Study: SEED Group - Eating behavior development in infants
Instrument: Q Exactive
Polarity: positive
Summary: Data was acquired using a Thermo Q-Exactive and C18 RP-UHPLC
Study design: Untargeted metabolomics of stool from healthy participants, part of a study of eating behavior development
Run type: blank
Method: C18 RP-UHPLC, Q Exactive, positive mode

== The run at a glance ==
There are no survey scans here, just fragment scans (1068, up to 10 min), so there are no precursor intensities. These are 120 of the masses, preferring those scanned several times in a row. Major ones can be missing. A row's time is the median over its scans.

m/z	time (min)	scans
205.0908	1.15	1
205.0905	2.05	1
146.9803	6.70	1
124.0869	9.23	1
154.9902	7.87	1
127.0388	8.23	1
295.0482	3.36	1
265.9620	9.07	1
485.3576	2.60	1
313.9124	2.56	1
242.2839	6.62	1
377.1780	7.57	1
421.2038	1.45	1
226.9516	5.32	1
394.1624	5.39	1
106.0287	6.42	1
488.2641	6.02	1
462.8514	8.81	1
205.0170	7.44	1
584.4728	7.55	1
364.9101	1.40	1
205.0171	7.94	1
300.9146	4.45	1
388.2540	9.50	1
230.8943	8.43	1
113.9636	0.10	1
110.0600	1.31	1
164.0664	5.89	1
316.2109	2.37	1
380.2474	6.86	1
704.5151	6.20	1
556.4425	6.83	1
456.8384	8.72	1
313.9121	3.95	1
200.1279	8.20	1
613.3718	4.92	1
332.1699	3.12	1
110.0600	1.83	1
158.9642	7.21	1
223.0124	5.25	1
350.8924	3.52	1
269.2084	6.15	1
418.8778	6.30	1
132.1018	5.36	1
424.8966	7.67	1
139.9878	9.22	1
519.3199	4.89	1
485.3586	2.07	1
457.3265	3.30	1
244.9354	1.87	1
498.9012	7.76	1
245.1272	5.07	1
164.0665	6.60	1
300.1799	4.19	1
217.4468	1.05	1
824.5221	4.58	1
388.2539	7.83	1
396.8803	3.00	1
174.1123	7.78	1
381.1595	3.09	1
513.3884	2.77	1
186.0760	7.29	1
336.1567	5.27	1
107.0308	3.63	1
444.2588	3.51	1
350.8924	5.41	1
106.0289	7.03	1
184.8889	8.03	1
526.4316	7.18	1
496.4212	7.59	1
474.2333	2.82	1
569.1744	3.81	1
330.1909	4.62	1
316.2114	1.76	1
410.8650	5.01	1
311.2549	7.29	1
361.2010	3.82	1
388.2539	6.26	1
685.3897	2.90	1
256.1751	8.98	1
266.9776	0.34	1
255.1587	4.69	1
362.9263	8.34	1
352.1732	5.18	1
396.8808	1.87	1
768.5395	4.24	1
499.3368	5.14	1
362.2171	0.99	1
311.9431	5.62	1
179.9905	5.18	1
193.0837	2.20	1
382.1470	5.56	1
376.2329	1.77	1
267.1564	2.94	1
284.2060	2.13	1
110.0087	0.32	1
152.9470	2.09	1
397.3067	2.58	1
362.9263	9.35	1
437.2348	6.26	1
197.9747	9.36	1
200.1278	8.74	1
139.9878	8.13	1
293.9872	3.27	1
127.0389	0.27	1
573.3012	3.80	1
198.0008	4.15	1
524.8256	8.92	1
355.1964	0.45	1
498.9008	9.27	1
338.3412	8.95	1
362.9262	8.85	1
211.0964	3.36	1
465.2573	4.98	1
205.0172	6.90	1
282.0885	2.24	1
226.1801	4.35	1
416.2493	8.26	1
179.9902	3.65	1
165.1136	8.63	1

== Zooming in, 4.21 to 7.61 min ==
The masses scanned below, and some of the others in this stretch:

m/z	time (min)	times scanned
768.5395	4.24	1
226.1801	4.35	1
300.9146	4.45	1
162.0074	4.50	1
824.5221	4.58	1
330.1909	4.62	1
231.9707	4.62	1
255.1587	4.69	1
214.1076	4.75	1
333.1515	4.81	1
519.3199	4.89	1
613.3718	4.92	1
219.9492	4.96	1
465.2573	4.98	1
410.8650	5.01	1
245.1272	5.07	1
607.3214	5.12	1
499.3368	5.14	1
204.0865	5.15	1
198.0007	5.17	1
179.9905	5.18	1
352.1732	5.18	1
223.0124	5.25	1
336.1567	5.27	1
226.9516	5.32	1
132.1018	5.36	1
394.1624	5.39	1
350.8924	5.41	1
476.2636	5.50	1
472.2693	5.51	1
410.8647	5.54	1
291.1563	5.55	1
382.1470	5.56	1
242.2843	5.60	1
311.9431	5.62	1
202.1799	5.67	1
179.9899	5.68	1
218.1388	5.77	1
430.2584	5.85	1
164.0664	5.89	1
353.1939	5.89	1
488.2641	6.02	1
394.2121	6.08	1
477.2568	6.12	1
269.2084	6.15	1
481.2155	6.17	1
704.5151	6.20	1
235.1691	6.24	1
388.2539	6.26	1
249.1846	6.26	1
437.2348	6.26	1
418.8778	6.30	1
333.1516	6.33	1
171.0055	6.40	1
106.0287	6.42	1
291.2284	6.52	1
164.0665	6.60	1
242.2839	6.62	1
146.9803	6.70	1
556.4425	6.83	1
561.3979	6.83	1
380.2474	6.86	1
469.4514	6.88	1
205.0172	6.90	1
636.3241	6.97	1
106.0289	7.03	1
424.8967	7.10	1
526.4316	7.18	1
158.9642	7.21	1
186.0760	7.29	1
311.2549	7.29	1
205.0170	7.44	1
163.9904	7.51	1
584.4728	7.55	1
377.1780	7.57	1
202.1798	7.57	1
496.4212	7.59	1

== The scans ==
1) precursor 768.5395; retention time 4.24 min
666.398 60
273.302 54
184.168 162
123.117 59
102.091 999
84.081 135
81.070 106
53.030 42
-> By mass alone: 123.117 C9H15+, 102.091 C5H12NO+, 84.081 C5H10N+, 81.070 C6H9+.

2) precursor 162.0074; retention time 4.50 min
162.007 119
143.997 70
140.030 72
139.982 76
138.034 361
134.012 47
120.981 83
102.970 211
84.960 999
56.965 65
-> Reads as metal adduct ion.

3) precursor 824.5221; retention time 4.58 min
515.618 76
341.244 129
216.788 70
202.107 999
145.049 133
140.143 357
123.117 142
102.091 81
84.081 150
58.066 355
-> By mass alone: 140.143 C9H18N+, 123.117 C9H15+, 84.081 C5H10N+, 58.066 C3H8N+.

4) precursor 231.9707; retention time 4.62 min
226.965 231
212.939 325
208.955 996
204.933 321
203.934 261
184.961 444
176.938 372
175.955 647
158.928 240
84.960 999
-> Reads as inorganic or metal-containing ion.

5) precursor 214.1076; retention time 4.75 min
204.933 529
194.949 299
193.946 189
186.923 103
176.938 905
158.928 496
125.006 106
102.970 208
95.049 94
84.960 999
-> Tentative composition C10H16NO4+. The call may need more than this one scan. Some main peaks are unassigned, so the spectrum may be mixed.

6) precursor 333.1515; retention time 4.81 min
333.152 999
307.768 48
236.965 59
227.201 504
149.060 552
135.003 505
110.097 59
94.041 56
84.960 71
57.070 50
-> By mass alone: 110.097 C7H12N+, 57.070 C4H9+.

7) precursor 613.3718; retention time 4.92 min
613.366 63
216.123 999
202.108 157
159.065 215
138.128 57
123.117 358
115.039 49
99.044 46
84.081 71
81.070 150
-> By mass alone: 138.128 C9H16N+, 123.117 C9H15+, 84.081 C5H10N+, 81.070 C6H9+.

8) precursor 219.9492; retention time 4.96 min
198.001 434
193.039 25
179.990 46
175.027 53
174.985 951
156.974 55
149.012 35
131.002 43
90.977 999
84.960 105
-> Reads as inorganic or metal-containing ion.

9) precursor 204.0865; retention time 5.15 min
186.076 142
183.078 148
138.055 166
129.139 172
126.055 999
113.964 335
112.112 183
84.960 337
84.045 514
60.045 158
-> Tentatively N-acetylglucosamine, CC(=O)NC1C(O)OC(CO)C(O)C1O or a related isomer (C8H15NO6, [M+H-H2O]+).
Annotated peaks: 60.045 = C2H6NO+ (loss of C6H8O4) | 84.045 = C4H6NO+ (loss of C4H8O4) | 126.055 = C6H8NO2+ (loss of C2H6O3) | 138.055 = C7H8NO2+ | 186.076 = C8H12NO4+ (loss of H2O)
Possible structures for C8H15NO6 [M+H-H2O]+ (probability): 15% N-acetylglucosamine, CC(=O)NC1C(O)OC(CO)C(O)C1O | 85% none of these

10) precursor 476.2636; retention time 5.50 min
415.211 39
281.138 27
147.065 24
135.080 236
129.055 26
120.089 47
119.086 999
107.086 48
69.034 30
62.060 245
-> Candidate ion formulas, none certain: C26H38NO7+, score 0.86. Assuming C26H38NO7+: peaks explained: 135.080 C9H11O+, 119.086 C9H11+, 107.086 C8H11+.

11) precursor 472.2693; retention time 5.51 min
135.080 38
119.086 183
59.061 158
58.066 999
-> By mass alone: 119.086 C9H11+, 59.061 C2H7N2+, 58.066 C3H8N+.

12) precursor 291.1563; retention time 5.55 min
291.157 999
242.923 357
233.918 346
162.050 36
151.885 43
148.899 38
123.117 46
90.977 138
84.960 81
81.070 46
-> The ion is C15H24NaO4+. This ion alone may not settle the call.

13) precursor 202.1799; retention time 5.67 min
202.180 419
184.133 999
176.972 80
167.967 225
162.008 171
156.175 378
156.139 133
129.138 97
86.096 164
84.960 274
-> Likely formula C11H23NO2 ([M+H]+, ion C11H24NO2+). Some main peaks are unassigned, so the spectrum may be mixed.

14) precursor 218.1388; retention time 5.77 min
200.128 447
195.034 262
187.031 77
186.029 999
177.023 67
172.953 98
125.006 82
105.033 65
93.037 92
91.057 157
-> Tentative composition C10H20NO4+.

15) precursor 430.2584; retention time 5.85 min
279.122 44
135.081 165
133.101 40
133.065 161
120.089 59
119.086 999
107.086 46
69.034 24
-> Candidate ion formulas, none certain: C25H36NO5+, score 0.85. Assuming C25H36NO5+: fragment formulas: 279.122 C15H19O5+, 135.081 C9H11O+, 133.101 C10H13+, 133.065 C9H9O+, 119.086 C9H11+, 107.086 C8H11+.

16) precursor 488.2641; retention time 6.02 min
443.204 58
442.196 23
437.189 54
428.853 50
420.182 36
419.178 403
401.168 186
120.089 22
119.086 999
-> Tentative composition C27H38NO7+.
Annotated peaks: 119.086 = C9H11+ | 443.204 = C25H31O7+ (loss of C2H7N)

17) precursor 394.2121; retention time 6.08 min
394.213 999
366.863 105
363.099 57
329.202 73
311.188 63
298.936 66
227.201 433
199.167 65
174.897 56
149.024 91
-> No annotation.

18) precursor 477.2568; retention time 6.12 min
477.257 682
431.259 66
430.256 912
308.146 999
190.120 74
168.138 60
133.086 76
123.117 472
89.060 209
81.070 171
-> By mass alone: 168.138 C10H18NO+, 123.117 C9H15+, 89.060 C4H9O2+, 81.070 C6H9+.

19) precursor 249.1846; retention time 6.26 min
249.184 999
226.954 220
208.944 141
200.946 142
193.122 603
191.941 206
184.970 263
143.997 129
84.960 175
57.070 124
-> Tentatively 3',5'-Bis(tert-butyl)-4'-hydroxyacetophenone, CC(=O)c1cc(C(C)(C)C)c(O)c(C(C)(C)C)c1 or a related isomer (C16H24O2, [M+H]+).

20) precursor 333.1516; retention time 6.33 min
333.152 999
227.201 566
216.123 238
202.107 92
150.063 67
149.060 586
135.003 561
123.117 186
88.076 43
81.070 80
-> By mass alone: 123.117 C9H15+, 88.076 C4H10NO+, 81.070 C6H9+.

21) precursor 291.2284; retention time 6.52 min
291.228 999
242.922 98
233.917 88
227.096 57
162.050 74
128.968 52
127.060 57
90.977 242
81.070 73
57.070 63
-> The ion is C17H32NaO2+. This ion alone may not settle the call.

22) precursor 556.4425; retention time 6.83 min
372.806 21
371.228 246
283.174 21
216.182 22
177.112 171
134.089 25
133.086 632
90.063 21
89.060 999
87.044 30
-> [M+NH4]+ of C28H58O9; probably Octaethylene glycol monododecyl ether, CCCCCCCCCCCCOCCOCCOCCOCCOCCOCCOCCOCCO or a near isomer. Likely class: Organooxygen compounds.
Annotated peaks: 89.060 = C4H9O2+ | 133.086 = C6H13O3+ | 177.112 = C8H17O4+ | 371.228 = C16H35O9+ (loss of C12H27N)

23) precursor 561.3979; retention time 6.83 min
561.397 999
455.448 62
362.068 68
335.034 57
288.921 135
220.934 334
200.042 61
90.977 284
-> Appears at about the same time as scan 22, and together they fit one molecule, C28H58O9, as [M+NH4]+ there and [M+Na]+ here. That would make the ion C28H58NaO9+.

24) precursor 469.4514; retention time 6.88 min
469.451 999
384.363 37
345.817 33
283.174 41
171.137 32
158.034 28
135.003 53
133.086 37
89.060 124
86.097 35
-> By mass alone: 89.060 C4H9O2+, 86.097 C5H12N+.

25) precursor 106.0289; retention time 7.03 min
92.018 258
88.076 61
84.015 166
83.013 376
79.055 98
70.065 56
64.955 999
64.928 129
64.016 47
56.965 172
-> Not annotated.

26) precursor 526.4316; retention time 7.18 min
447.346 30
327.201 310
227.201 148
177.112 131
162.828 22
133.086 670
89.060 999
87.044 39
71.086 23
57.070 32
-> Likely formula C27H56O8 ([M+NH4]+, ion C27H60NO8+).
Annotated peaks: 227.201 = C14H27O2+ | 327.201 = C14H31O8+ (loss of C13H29N)
Possible structures for C27H56O8 [M+NH4]+ (probability): 18% CCCCCCCCCCCCCOCCOCCOCCOCCOCCOCCOCCO | 6% CCCCCCCCCCCC(C)OCCOCCOCCOCCOCCOCCOCCO (in silico) | 76% none of these

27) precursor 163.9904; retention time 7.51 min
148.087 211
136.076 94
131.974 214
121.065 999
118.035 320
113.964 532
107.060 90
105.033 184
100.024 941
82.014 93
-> Reads as iron adduct ion (FeC5H6N3+). A better scan would help confirm this.

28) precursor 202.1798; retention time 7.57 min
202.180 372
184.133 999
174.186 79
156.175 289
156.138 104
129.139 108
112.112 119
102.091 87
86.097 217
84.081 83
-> Likely formula C11H23NO2 ([M+H]+, ion C11H24NO2+).

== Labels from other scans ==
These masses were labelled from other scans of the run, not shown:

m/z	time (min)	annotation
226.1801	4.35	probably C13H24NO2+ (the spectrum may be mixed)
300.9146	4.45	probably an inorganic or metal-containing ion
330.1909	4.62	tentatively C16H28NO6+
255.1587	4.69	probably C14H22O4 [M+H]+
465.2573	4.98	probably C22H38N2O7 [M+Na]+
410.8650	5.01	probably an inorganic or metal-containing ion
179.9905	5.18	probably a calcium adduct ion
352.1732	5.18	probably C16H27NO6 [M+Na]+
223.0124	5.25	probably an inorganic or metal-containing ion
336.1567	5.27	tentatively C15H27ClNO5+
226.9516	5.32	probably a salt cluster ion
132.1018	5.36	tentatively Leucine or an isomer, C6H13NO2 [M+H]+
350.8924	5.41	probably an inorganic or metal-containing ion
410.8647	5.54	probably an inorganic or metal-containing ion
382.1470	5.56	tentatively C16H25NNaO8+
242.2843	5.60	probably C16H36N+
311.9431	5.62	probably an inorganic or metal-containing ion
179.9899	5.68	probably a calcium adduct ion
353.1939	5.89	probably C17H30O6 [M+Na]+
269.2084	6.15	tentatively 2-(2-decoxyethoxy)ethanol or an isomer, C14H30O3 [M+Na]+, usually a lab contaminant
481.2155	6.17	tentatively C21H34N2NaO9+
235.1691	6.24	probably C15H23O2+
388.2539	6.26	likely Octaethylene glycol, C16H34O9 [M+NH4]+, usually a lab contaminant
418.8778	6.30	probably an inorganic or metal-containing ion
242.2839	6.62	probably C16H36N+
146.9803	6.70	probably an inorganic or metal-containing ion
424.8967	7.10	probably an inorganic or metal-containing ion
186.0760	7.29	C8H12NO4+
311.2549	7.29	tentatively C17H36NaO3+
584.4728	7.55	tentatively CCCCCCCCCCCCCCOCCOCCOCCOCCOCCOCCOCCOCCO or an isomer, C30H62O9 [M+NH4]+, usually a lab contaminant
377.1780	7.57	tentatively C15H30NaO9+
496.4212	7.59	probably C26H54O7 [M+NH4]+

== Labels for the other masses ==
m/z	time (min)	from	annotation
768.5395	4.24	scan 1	unknown
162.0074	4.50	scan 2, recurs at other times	probably a metal adduct ion (perhaps background, or a peak's tail)
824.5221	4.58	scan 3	unknown
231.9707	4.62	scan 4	probably an inorganic or metal-containing ion
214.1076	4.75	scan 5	tentatively C10H16NO4+ (the spectrum may be mixed)
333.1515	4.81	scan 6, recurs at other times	unknown (perhaps background, or a peak's tail)
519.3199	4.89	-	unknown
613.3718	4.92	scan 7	unknown
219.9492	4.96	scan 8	probably an inorganic or metal-containing ion
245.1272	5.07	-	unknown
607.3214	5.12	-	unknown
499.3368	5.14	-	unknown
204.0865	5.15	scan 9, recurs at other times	tentatively N-acetylglucosamine or an isomer, C8H15NO6 [M+H-H2O]+ (perhaps background, or a peak's tail)
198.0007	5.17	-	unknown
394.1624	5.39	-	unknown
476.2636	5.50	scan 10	unknown
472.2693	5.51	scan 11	unknown
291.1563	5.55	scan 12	probably C15H24NaO4+
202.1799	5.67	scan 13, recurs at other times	probably C11H23NO2 [M+H]+ (the spectrum may be mixed) (perhaps background, or a peak's tail)
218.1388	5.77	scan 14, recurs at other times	tentatively C10H20NO4+ (perhaps background, or a peak's tail)
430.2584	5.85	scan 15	unknown
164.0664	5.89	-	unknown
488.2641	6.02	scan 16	tentatively C27H38NO7+
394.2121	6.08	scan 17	unknown
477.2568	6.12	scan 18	unknown
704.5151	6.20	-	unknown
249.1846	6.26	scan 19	tentatively 3',5'-Bis(tert-butyl)-4'-hydroxyacetophenone or an isomer, C16H24O2 [M+H]+, usually a lab contaminant
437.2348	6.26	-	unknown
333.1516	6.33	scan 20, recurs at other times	unknown (perhaps background, or a peak's tail)
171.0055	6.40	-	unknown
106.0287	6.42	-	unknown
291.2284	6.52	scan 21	probably C17H32NaO2+
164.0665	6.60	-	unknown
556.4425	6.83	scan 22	likely Octaethylene glycol monododecyl ether or an isomer, C28H58O9 [M+NH4]+, usually a lab contaminant
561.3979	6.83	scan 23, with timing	probably [M+Na]+ of the molecule that gives 556.4425 (likely Octaethylene glycol monododecyl ether or an isomer), usually a lab contaminant
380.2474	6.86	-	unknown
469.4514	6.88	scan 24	unknown
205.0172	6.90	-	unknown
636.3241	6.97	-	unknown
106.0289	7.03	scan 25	unknown
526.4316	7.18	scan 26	probably C27H56O8 [M+NH4]+
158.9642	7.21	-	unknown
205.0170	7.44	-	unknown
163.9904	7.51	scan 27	probably an iron adduct ion
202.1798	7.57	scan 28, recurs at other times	probably C11H23NO2 [M+H]+ (perhaps background, or a peak's tail)

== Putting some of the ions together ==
- At 6.83 min, 2 masses probably come from one molecule, likely Octaethylene glycol monododecyl ether or an isomer (C28H58O9), usually a lab contaminant: 556.4425 [M+NH4]+ and 561.3979 [M+Na]+.